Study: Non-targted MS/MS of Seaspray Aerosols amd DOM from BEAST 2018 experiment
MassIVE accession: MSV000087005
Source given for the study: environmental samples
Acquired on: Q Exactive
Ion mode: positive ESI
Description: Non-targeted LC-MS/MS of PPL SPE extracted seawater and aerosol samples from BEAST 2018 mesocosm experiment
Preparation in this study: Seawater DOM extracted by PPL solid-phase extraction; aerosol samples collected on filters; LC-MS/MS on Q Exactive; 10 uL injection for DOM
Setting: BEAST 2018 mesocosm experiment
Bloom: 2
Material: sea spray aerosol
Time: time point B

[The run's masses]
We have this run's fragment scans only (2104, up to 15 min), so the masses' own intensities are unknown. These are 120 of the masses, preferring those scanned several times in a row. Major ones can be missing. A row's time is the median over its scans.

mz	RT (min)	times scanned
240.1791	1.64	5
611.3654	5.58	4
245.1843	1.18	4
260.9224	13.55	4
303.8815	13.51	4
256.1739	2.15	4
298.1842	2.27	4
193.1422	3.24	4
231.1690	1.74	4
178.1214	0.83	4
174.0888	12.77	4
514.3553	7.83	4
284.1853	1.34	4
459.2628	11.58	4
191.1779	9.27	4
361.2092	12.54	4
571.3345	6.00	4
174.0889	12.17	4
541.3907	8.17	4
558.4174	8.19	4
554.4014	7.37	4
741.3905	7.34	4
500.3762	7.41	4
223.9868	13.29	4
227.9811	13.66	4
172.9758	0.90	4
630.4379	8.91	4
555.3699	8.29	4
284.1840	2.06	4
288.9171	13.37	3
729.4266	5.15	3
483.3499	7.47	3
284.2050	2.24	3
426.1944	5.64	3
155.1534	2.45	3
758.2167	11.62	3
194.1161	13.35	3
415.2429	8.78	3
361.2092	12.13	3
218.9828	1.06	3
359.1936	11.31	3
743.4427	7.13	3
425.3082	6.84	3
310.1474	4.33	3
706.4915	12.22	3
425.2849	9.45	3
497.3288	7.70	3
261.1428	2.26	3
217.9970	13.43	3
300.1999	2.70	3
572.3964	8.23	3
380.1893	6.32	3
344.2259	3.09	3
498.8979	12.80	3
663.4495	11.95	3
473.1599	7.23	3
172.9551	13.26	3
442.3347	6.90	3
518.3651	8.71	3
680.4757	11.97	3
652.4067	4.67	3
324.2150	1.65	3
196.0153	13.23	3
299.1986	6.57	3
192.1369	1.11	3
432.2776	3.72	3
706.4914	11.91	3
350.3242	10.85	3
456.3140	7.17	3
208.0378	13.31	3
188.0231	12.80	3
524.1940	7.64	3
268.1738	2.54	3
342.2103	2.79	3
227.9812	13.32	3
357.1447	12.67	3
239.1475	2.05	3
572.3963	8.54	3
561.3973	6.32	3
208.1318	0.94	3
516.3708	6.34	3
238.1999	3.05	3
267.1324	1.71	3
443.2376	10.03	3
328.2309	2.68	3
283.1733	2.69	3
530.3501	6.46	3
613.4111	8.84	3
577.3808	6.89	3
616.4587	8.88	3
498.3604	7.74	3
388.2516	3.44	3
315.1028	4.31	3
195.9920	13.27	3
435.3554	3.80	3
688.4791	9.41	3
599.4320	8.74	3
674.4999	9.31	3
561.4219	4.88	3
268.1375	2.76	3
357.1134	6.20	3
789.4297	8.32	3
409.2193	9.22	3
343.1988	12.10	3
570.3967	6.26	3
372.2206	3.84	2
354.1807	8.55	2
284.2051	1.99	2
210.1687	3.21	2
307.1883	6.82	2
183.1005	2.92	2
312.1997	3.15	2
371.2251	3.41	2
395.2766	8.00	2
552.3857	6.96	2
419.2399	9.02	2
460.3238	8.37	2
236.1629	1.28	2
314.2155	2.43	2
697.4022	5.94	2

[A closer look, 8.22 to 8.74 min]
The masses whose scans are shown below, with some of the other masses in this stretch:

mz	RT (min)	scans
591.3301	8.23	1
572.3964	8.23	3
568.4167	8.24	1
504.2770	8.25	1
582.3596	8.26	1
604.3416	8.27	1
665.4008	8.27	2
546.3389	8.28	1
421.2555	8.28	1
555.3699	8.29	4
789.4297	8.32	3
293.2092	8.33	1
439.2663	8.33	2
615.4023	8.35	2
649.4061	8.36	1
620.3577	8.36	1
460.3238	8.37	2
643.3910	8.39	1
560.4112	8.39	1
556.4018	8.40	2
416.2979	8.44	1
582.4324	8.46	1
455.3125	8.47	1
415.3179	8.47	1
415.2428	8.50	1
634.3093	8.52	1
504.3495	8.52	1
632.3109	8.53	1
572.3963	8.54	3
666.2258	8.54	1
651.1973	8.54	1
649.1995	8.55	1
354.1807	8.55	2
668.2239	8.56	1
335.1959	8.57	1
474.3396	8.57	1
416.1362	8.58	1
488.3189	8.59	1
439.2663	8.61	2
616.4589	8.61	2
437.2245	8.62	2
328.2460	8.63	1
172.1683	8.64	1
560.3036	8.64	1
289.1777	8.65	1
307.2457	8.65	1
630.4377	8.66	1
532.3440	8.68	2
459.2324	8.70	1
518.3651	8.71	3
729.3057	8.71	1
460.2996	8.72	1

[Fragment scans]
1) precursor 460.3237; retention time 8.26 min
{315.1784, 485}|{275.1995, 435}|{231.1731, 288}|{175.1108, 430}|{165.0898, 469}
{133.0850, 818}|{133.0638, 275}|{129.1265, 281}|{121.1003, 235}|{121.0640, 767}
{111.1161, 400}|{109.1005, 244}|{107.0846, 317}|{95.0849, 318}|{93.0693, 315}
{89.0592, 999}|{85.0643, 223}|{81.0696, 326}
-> C24H46NO7+; most likely C24H42O7 as [M+NH4]+. No structure assigned. Confidence 0.95. Likely class: Benzene and substituted derivatives.
Assigned peaks:
  81.0696 C6H9+
  85.0643 C5H9O+
  93.0693 C7H9+
  95.0849 C7H11+
  107.0846 C8H11+
  109.1005 C8H13+
  111.1161 C8H15+
  121.0640 C8H9O+
  121.1003 C9H13+
  129.1265 C8H17O+
  133.0638 C9H9O+
  165.0898 C10H13O2+
  175.1108 C12H15O+
  231.1731 C16H23O+
  315.1784 C16H27O6+

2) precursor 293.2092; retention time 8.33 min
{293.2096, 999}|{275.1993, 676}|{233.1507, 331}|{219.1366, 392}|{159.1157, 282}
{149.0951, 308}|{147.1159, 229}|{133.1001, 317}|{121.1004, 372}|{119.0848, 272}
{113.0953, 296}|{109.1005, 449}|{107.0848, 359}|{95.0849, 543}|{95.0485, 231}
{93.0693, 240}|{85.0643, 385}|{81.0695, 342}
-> Ion formula C18H29O3+; adduct and structure open. Confidence 1.00.
Assigned peaks:
  81.0695 C6H9+
  85.0643 C5H9O+
  93.0693 C7H9+
  95.0485 C6H7O+
  95.0849 C7H11+
  107.0848 C8H11+
  109.1005 C8H13+
  113.0953 C7H13O+
  119.0848 C9H11+
  121.1004 C9H13+
  133.1001 C10H13+
  147.1159 C11H15+
  149.0951 C10H13O+
  159.1157 C12H15+
  219.1366 C14H19O2+ (C4H10O lost)
  275.1993 C18H27O2+ (H2O lost)
  293.2096 C18H29O3+ precursor

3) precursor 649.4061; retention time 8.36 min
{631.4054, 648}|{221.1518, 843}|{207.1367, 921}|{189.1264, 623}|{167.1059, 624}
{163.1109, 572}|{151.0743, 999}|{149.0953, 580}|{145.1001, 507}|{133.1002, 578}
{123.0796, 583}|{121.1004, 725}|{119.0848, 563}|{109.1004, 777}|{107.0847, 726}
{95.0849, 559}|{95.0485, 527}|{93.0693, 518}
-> Ion formula probably C40H57O7+. Another ion of the same compound would help confirm this. Confidence 0.70.
Assigned peaks:
  93.0693 C7H9+
  95.0485 C6H7O+
  95.0849 C7H11+
  107.0847 C8H11+
  109.1004 C8H13+
  119.0848 C9H11+
  121.1004 C9H13+
  123.0796 C8H11O+
  133.1002 C10H13+
  145.1001 C11H13+
  149.0953 C10H13O+
  151.0743 C9H11O2+
  163.1109 C11H15O+
  167.1059 C10H15O2+
  189.1264 C13H17O+
  207.1367 C13H19O2+
  221.1518 C14H21O2+

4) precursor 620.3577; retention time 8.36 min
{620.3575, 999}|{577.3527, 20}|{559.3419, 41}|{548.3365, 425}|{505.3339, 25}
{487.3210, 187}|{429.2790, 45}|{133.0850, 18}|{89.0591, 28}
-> Small ions: 89.0591 C4H9O2+. Tentative formulas, best first: C28H55NNaO12+ 0.20; C34H54NO7S+ 0.09. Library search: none.

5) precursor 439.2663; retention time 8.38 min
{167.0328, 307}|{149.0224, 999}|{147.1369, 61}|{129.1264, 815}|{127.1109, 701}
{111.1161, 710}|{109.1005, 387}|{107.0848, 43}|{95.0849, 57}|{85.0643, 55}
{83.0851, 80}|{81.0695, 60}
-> C24H39O7+; most likely C24H38O7 as [M+H]+. No structure assigned. Confidence 0.98.
Assigned peaks:
  81.0695 C6H9+
  83.0851 C6H11+
  85.0643 C5H9O+
  95.0849 C7H11+
  107.0848 C8H11+
  109.1005 C8H13+
  111.1161 C8H15+
  127.1109 C8H15O+
  129.1264 C8H17O+
  147.1369 C8H19O2+
  149.0224 C8H5O3+
  167.0328 C8H7O4+

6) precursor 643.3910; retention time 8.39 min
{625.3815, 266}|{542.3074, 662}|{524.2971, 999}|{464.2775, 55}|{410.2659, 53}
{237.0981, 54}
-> Ion formula probably C36H55N2O8+. Confidence 0.64.
Assigned peaks:
  410.2659 C26H36NO3+
  464.2775 C29H38NO4+
  524.2971 C31H42NO6+
  542.3074 C31H44NO7+
  625.3815 C36H53N2O7+ (H2O lost)

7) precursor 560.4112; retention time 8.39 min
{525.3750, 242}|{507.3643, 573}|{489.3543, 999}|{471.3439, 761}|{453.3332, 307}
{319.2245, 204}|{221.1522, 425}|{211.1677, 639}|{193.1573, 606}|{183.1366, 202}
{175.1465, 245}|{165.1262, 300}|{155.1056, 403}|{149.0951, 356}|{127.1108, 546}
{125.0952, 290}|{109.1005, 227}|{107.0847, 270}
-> Ion formula probably C30H58NO8+. Another ion of the same compound would help confirm this. Confidence 0.70.
Assigned peaks:
  107.0847 C8H11+
  109.1005 C8H13+
  125.0952 C8H13O+
  127.1108 C8H15O+
  149.0951 C10H13O+
  155.1056 C9H15O2+
  165.1262 C11H17O+
  175.1465 C13H19+
  183.1366 C11H19O2+
  193.1573 C13H21O+
  211.1677 C13H23O2+
  221.1522 C14H21O2+
  471.3439 C30H47O4+
  489.3543 C30H49O5+
  507.3643 C30H51O6+ (2 H2O + NH3 lost)
  525.3750 C30H53O7+ (H2O + NH3 lost)

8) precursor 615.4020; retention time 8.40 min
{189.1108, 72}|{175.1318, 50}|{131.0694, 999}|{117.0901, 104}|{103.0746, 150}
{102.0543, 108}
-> Small ions: 131.0694 C6H11O3+, 117.0901 C6H13O2+, 103.0746 C5H11O2+, 102.0543 C4H8NO2+. Tentative formulas, best first: C28H59N2O12+ 0.14. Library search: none.

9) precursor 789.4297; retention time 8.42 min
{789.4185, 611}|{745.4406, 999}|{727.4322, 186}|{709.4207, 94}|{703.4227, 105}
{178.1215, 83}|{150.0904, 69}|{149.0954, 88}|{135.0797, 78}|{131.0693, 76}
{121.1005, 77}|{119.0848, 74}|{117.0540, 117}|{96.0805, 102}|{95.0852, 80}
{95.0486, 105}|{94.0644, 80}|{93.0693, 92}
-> Mass differences fit CO2 to 745.4406. Small ions: 150.0904 C9H12NO+, 149.0954 C10H13O+, 135.0797 C9H11O+, 131.0693 C6H11O3+, 121.1005 C9H13+, 119.0848 C9H11+, 117.0540 C5H9O3+, 96.0805 C6H10N+, 95.0852 C7H11+, 95.0486 C6H7O+, 94.0644 C6H8N+, 93.0693 C7H9+. No formula scored well. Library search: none.

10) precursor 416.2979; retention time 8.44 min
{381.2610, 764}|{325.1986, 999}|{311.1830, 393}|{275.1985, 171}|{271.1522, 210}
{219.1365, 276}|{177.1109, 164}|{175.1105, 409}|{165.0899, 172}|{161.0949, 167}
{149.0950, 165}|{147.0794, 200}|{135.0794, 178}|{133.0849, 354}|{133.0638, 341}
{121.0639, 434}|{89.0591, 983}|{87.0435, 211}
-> C22H42NO6+; most likely C22H38O6 as [M+NH4]+. No structure assigned. Confidence 0.98.
Assigned peaks:
  87.0435 C4H7O2+
  121.0639 C8H9O+
  133.0638 C9H9O+
  135.0794 C9H11O+
  147.0794 C10H11O+
  149.0950 C10H13O+
  161.0949 C11H13O+
  165.0899 C10H13O2+
  175.1105 C12H15O+
  219.1365 C14H19O2+
  271.1522 C14H23O5+
  381.2610 C22H37O5+ (H2O + NH3 lost)

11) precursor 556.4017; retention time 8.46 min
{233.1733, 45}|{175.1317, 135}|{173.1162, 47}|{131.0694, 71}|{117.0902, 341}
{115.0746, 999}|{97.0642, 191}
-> C27H58NO10+; most likely C27H54O10 as [M+NH4]+. No structure assigned. Confidence 0.97.
Assigned peaks:
  97.0642 C6H9O+
  115.0746 C6H11O2+
  117.0902 C6H13O2+
  131.0694 C6H11O3+
  173.1162 C9H17O3+
  175.1317 C9H19O3+
  233.1733 C12H25O4+

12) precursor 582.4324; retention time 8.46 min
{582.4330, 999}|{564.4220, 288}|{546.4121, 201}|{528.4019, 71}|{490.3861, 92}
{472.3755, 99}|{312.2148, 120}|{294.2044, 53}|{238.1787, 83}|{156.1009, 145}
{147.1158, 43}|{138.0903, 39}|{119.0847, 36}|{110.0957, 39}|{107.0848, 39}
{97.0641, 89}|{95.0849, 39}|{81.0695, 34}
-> Ion formula C33H60NO7+; adduct and structure open. Confidence 0.94.
Assigned peaks:
  81.0695 C6H9+
  95.0849 C7H11+
  97.0641 C6H9O+
  107.0848 C8H11+
  110.0957 C7H12N+
  119.0847 C9H11+
  138.0903 C8H12NO+
  147.1158 C11H15+
  156.1009 C8H14NO2+
  238.1787 C14H24NO2+
  294.2044 C17H28NO3+
  312.2148 C17H30NO4+
  472.3755 C30H50NO3+
  490.3861 C30H52NO4+ (C3H8O3 lost)
  528.4019 C33H54NO4+ (3 H2O lost)
  546.4121 C33H56NO5+ (2 H2O lost)
  564.4220 C33H58NO6+ (H2O lost)
  582.4330 C33H60NO7+ precursor

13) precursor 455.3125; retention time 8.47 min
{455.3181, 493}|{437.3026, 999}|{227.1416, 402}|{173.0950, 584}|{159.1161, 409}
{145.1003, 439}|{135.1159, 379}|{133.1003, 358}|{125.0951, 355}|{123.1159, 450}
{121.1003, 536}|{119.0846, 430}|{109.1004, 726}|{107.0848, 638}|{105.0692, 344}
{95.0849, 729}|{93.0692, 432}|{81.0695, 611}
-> Ion formula C29H43O4+; adduct and structure open. Confidence 1.00.
Assigned peaks:
  81.0695 C6H9+
  93.0692 C7H9+
  95.0849 C7H11+
  105.0692 C8H9+
  107.0848 C8H11+
  109.1004 C8H13+
  119.0846 C9H11+
  121.1003 C9H13+
  123.1159 C9H15+
  125.0951 C8H13O+
  133.1003 C10H13+
  135.1159 C10H15+
  145.1003 C11H13+
  159.1161 C12H15+
  173.0950 C12H13O+
  227.1416 C16H19O+
  437.3026 C29H41O3+ (H2O lost)

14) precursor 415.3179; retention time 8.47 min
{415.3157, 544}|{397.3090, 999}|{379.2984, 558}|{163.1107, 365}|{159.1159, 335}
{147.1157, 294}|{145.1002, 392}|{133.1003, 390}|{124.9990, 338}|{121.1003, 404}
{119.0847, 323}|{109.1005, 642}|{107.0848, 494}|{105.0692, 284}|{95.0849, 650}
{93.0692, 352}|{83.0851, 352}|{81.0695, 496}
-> Ion formula C27H43O3+; adduct and structure open. Confidence 0.99.
Assigned peaks:
  81.0695 C6H9+
  83.0851 C6H11+
  93.0692 C7H9+
  95.0849 C7H11+
  105.0692 C8H9+
  107.0848 C8H11+
  109.1005 C8H13+
  119.0847 C9H11+
  121.1003 C9H13+
  133.1003 C10H13+
  145.1002 C11H13+
  147.1157 C11H15+
  159.1159 C12H15+
  163.1107 C11H15O+
  415.3157 C27H43O3+ precursor

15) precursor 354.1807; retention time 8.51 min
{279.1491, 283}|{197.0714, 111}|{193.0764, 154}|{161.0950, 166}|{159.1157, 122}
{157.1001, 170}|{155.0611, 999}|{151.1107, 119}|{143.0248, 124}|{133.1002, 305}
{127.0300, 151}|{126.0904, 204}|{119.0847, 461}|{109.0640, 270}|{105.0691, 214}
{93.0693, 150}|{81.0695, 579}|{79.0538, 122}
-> Ion formula probably C19H29ClNO3+. Confidence 0.59.
Assigned peaks:
  79.0538 C6H7+
  81.0695 C6H9+
  93.0693 C7H9+
  105.0691 C8H9+
  109.0640 C7H9O+
  119.0847 C9H11+
  126.0904 C7H12NO+
  127.0300 C7H8Cl+
  133.1002 C10H13+
  143.0248 C7H8ClO+
  151.1107 C10H15O+
  155.0611 C9H12Cl+
  157.1001 C12H13+
  159.1157 C12H15+
  161.0950 C11H13O+
  193.0764 C12H14Cl+
  197.0714 C11H14ClO+
  279.1491 C17H24ClO+ (C2H5NO2 lost)

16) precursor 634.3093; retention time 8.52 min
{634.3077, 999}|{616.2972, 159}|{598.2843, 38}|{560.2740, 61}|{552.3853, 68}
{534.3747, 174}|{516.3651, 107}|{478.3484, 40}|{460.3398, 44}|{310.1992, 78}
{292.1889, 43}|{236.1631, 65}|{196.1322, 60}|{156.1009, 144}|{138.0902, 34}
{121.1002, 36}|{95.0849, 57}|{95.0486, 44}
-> Small ions: 156.1009 C8H14NO2+, 138.0902 C8H12NO+, 121.1002 C9H13+, 95.0849 C7H11+, 95.0486 C6H7O+. No formula scored well. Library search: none.

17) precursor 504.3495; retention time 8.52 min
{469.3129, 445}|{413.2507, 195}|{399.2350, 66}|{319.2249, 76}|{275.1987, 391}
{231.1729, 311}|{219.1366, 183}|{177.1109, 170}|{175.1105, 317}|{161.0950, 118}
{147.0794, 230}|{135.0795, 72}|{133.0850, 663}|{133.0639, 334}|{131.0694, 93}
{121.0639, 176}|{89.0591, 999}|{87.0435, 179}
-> C26H50NO8+; most likely C26H46O8 as [M+NH4]+. No structure assigned. Confidence 0.98.
Assigned peaks:
  87.0435 C4H7O2+
  89.0591 C4H9O2+
  121.0639 C8H9O+
  131.0694 C6H11O3+
  133.0639 C9H9O+
  133.0850 C6H13O3+
  135.0795 C9H11O+
  147.0794 C10H11O+
  161.0950 C11H13O+
  175.1105 C12H15O+
  177.1109 C8H17O4+
  219.1366 C14H19O2+
  231.1729 C16H23O+
  275.1987 C18H27O2+
  469.3129 C26H45O7+ (H2O + NH3 lost)

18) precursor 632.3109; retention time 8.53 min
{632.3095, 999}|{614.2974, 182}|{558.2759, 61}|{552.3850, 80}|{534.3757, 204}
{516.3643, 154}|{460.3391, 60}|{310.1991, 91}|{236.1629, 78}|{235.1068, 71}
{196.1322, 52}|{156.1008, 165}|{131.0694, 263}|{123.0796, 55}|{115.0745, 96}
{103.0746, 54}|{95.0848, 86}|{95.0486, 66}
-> Small ions: 156.1008 C8H14NO2+, 131.0694 C6H11O3+, 123.0796 C8H11O+, 115.0745 C6H11O2+, 103.0746 C5H11O2+, 95.0848 C7H11+, 95.0486 C6H7O+. No formula scored well. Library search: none.

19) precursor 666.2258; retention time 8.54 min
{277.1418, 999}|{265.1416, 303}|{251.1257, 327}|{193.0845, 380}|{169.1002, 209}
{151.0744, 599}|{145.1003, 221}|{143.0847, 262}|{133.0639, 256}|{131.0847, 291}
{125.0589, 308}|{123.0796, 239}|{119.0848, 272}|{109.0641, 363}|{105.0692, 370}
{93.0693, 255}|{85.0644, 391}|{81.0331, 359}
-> Small ions: 169.1002 C13H13+, 151.0744 C9H11O2+, 145.1003 C11H13+, 143.0847 C11H11+, 131.0847 C10H11+, 125.0589 C7H9O2+, 123.0796 C8H11O+, 119.0848 C9H11+, 109.0641 C7H9O+, 105.0692 C8H9+, 93.0693 C7H9+, 85.0644 C5H9O+, 81.0331 C5H5O+. Tentative formulas, best first: C20H44NO23+ 0.19. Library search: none.

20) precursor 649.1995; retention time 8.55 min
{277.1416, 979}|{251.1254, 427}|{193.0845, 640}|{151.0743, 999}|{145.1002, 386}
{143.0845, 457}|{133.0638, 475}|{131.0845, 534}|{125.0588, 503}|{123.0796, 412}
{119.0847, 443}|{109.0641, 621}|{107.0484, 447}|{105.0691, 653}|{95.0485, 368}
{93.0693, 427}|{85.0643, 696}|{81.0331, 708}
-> Small ions: 151.0743 C9H11O2+, 145.1002 C11H13+, 143.0845 C11H11+, 131.0845 C10H11+, 125.0588 C7H9O2+, 123.0796 C8H11O+, 119.0847 C9H11+, 109.0641 C7H9O+, 107.0484 C7H7O+, 105.0691 C8H9+, 95.0485 C6H7O+, 93.0693 C7H9+, 85.0643 C5H9O+, 81.0331 C5H5O+. Tentative formulas, best first: C20H41O23+ 0.26; C31H38O13P+ 0.17; C36H34NaO10+ 0.09. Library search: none.

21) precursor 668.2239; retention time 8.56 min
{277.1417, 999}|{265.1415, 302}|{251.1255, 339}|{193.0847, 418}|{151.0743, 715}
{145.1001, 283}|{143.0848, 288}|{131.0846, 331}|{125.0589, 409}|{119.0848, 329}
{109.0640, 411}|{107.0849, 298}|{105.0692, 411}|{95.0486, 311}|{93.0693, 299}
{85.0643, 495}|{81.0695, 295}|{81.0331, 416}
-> Small ions: 151.0743 C9H11O2+, 145.1001 C11H13+, 143.0848 C11H11+, 131.0846 C10H11+, 125.0589 C7H9O2+, 119.0848 C9H11+, 109.0640 C7H9O+, 107.0849 C8H11+, 105.0692 C8H9+, 95.0486 C6H7O+, 93.0693 C7H9+, 85.0643 C5H9O+, 81.0695 C6H9+, 81.0331 C5H5O+. Tentative formulas, best first: C41H34NO8+ 0.12. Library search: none.

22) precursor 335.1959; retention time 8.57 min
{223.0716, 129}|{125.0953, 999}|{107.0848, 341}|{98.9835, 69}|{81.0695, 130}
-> Ion formula probably C16H32O5P+. Confidence 0.65.
Assigned peaks:
  81.0695 C6H9+
  98.9835 H4O4P+
  107.0848 C8H11+
  125.0953 C8H13O+
  223.0716 C8H16O5P+

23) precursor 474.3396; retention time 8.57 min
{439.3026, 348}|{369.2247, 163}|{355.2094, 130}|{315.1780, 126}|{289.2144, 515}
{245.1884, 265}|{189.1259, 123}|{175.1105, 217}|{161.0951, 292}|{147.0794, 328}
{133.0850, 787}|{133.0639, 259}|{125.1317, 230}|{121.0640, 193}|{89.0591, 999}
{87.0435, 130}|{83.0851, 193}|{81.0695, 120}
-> C25H48NO7+; most likely C25H44O7 as [M+NH4]+. No structure assigned. Confidence 0.96. Likely class: Benzene and substituted derivatives.
Assigned peaks:
  81.0695 C6H9+
  83.0851 C6H11+
  87.0435 C4H7O2+
  121.0640 C8H9O+
  125.1317 C9H17+
  133.0639 C9H9O+
  147.0794 C10H11O+
  161.0951 C11H13O+
  175.1105 C12H15O+
  189.1259 C13H17O+
  245.1884 C17H25O+
  315.1780 C16H27O6+
  439.3026 C25H43O6+ (H2O + NH3 lost)

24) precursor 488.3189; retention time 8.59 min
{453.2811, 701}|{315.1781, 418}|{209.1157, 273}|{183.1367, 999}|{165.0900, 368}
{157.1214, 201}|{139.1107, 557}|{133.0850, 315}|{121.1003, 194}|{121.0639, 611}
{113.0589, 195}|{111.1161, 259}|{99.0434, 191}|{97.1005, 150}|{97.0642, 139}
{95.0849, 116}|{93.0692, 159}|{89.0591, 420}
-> C25H46NO8+; most likely C25H42O8 as [M+NH4]+. No structure assigned. Confidence 0.98.
Assigned peaks:
  89.0591 C4H9O2+
  93.0692 C7H9+
  95.0849 C7H11+
  97.0642 C6H9O+
  97.1005 C7H13+
  99.0434 C5H7O2+
  111.1161 C8H15+
  113.0589 C6H9O2+
  121.0639 C8H9O+
  121.1003 C9H13+
  133.0850 C6H13O3+
  139.1107 C9H15O+
  157.1214 C9H17O2+
  165.0900 C10H13O2+
  183.1367 C11H19O2+
  209.1157 C12H17O3+
  315.1781 C16H27O6+
  453.2811 C25H41O7+ (H2O + NH3 lost)

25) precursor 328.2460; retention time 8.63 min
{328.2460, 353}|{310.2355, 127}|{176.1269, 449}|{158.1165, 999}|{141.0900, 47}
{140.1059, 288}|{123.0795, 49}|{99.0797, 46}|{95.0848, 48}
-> Level 3: C18H33NO4 | [M+H]+ | CC(C)CC1NC(=O)CCCCCCCC(C)OC(=O)CC1O or isomer.
Assigned peaks:
  123.0795 C8H11O+
  140.1059 C8H14NO+
  158.1165 C8H16NO2+
  176.1269 C8H18NO3+
  310.2355 C18H32NO3+ (H2O lost)
  328.2460 C18H34NO4+ precursor

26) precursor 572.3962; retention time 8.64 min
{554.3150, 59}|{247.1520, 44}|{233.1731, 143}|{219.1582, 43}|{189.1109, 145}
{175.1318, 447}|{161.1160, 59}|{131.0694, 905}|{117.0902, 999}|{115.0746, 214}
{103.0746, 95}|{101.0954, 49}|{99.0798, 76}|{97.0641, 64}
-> C27H58NO11+; most likely C27H54O11 as [M+NH4]+. No structure assigned. Confidence 0.99.
Ranked candidates for C27H54O11 [M+NH4]+:
  0.10 CC(O)COC(C)COC(C)COC(C)COC(C)COC(C)COC(C)COC(C)COC(C)C(=O)O (in silico)
  0.06 CC(O)COC(C)COC(C)COC(C)COC(C)COC(C)COC(C)COC(C)COCCC(=O)O
  0.06 CC(O)COC(C)COC(C)COC(C)C(=O)OC(C)COC(C)COC(C)COC(C)COC(C)CO
  0.78 none of these
Assigned peaks:
  97.0641 C6H9O+
  99.0798 C6H11O+
  101.0954 C6H13O+
  103.0746 C5H11O2+
  115.0746 C6H11O2+
  117.0902 C6H13O2+
  131.0694 C6H11O3+
  161.1160 C8H17O3+
  175.1318 C9H19O3+
  189.1109 C9H17O4+
  219.1582 C11H23O4+
  233.1731 C12H25O4+
  247.1520 C12H23O5+

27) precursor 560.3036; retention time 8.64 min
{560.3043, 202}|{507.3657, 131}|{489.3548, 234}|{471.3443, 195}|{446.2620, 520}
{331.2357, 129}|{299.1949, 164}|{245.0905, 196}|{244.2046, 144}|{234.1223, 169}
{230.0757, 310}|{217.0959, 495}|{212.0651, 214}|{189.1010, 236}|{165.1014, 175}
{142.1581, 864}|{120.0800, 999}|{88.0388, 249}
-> Small ions: 165.1014 C9H13N2O+, 142.1581 C9H20N+, 120.0800 C8H10N+, 88.0388 C3H6NO2+. Possible markers: 120.0800 (phenylalanine immonium). Tentative formulas, best first: C28H42N5O7+ 0.17. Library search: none.

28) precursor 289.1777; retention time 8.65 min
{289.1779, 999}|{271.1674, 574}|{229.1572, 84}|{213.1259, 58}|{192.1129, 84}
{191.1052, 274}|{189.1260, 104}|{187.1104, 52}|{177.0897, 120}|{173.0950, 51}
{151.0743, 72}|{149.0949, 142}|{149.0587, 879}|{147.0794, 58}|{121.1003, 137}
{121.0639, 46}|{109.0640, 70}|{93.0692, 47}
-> Ion formula C18H25O3+; adduct and structure open. Confidence 1.00.
Assigned peaks:
  93.0692 C7H9+
  109.0640 C7H9O+
  121.0639 C8H9O+
  121.1003 C9H13+
  147.0794 C10H11O+
  149.0587 C9H9O2+
  149.0949 C10H13O+
  151.0743 C9H11O2+
  173.0950 C12H13O+
  177.0897 C11H13O2+
  187.1104 C13H15O+
  189.1260 C13H17O+
  191.1052 C12H15O2+ (C6H10O lost)
  213.1259 C15H17O+ (C3H8O2 lost)
  229.1572 C16H21O+ (C2H4O2 lost)
  271.1674 C18H23O2+ (H2O lost)
  289.1779 C18H25O3+ precursor

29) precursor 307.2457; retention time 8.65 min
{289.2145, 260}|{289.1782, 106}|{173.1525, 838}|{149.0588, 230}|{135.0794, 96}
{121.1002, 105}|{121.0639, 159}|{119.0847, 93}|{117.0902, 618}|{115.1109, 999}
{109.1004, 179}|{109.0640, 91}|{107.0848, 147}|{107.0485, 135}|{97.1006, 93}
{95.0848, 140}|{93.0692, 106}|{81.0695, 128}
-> C16H35O5+; most likely C16H34O5 as [M+H]+. No structure assigned. Confidence 0.95. Likely class: Organooxygen compounds.
Assigned peaks:
  81.0695 C6H9+
  93.0692 C7H9+
  95.0848 C7H11+
  97.1006 C7H13+
  107.0485 C7H7O+
  107.0848 C8H11+
  109.0640 C7H9O+
  109.1004 C8H13+
  115.1109 C7H15O+
  117.0902 C6H13O2+
  119.0847 C9H11+
  121.0639 C8H9O+
  121.1002 C9H13+
  135.0794 C9H11O+
  173.1525 C10H21O2+

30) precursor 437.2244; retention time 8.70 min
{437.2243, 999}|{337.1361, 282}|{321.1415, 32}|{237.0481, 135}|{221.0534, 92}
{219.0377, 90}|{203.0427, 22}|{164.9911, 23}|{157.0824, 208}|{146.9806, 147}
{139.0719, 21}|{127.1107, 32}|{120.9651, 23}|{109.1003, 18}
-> C18H39NaO8P+; most likely C18H39O8P as [M+Na]+. No structure assigned. Confidence 0.97. Likely class: Organic phosphoric acids and derivatives.
Ranked candidates for C18H39O8P [M+Na]+:
  0.35 bis(2-butoxyethyl) 2-(4-hydroxybutoxy)ethyl phosphate, CCCCOCCOP(=O)(OCCOCCCC)OCCOCCCCO
  0.25 bis(2-butoxyethyl) 2-(3-hydroxybutoxy)ethyl phosphate, CCCCOCCOP(=O)(OCCOCCCC)OCCOCCC(C)O
  0.04 bis(2-butoxyethyl) 2-(2-hydroxybutoxy)ethyl phosphate, CCCCOCCOP(=O)(OCCOCCCC)OCCOCC(O)CC (in silico)
  0.36 none of these
Assigned peaks:
  109.1003 C8H13+
  127.1107 C8H15O+
  139.0719 C6H12NaO2+
  146.9806 C2H5NaO4P+
  157.0824 C6H14NaO3+
  164.9911 C2H7NaO5P+
  203.0427 C6H13NaO4P+
  219.0377 C6H13NaO5P+
  221.0534 C6H15NaO5P+
  237.0481 C6H15NaO6P+
  321.1415 C12H27NaO6P+
  337.1361 C12H27NaO7P+
  437.2243 C18H39NaO8P+ precursor

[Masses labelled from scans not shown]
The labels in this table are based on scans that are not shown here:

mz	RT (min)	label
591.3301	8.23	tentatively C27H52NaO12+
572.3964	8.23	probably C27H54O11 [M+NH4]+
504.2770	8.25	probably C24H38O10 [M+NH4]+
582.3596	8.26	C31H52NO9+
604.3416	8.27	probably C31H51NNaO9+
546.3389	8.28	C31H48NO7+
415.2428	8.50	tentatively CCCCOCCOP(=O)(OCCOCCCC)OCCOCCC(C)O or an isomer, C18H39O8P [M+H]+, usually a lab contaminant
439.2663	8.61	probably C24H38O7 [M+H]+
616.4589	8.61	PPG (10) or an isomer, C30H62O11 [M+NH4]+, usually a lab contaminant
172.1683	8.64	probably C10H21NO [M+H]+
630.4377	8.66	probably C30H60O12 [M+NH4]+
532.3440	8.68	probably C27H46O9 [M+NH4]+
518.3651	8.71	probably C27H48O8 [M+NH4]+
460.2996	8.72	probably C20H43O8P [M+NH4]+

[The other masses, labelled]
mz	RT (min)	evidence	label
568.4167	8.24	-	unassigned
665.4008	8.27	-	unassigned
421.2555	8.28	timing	probably [M+H-H2O]+ of the molecule that gives 439.2663 (C24H38O7)
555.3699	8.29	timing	probably [M+H]+ of the molecule that gives 572.3964 (C27H54O11)
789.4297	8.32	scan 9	unassigned
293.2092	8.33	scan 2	C18H29O3+
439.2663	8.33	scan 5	probably C24H38O7 [M+H]+
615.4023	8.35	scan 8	unassigned
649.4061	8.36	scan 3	tentatively C40H57O7+
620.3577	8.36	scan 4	unassigned
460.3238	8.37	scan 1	probably C24H42O7 [M+NH4]+
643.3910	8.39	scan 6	tentatively C36H55N2O8+
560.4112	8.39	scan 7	tentatively C30H58NO8+
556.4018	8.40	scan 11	probably C27H54O10 [M+NH4]+
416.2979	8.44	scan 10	probably C22H38O6 [M+NH4]+
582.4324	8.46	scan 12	C33H60NO7+
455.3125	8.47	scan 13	C29H43O4+
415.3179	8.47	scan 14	C27H43O3+
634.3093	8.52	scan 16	unassigned
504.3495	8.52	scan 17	probably C26H46O8 [M+NH4]+
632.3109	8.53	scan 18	unassigned
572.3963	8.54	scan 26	probably C27H54O11 [M+NH4]+
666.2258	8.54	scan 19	unassigned
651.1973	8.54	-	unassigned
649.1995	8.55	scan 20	unassigned
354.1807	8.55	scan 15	tentatively C19H29ClNO3+
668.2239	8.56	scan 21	unassigned
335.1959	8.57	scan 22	tentatively C16H32O5P+
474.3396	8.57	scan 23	probably C25H44O7 [M+NH4]+
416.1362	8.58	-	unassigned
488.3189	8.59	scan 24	probably C25H42O8 [M+NH4]+
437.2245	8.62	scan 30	probably C18H39O8P [M+Na]+
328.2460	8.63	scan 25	tentatively CC(C)CC1NC(=O)CCCCCCCC(C)OC(=O)CC1O or an isomer, C18H33NO4 [M+H]+
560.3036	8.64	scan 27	unassigned
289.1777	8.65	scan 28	C18H25O3+
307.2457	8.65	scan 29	probably C16H34O5 [M+H]+
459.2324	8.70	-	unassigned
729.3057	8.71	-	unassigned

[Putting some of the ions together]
- At 8.23 min, 2 masses probably come from one molecule, C27H54O11: 572.3964 [M+NH4]+ and 555.3699 [M+H]+.
- At 8.33 min, 2 masses probably come from one molecule, C24H38O7: 439.2663 [M+H]+ and 421.2555 [M+H-H2O]+.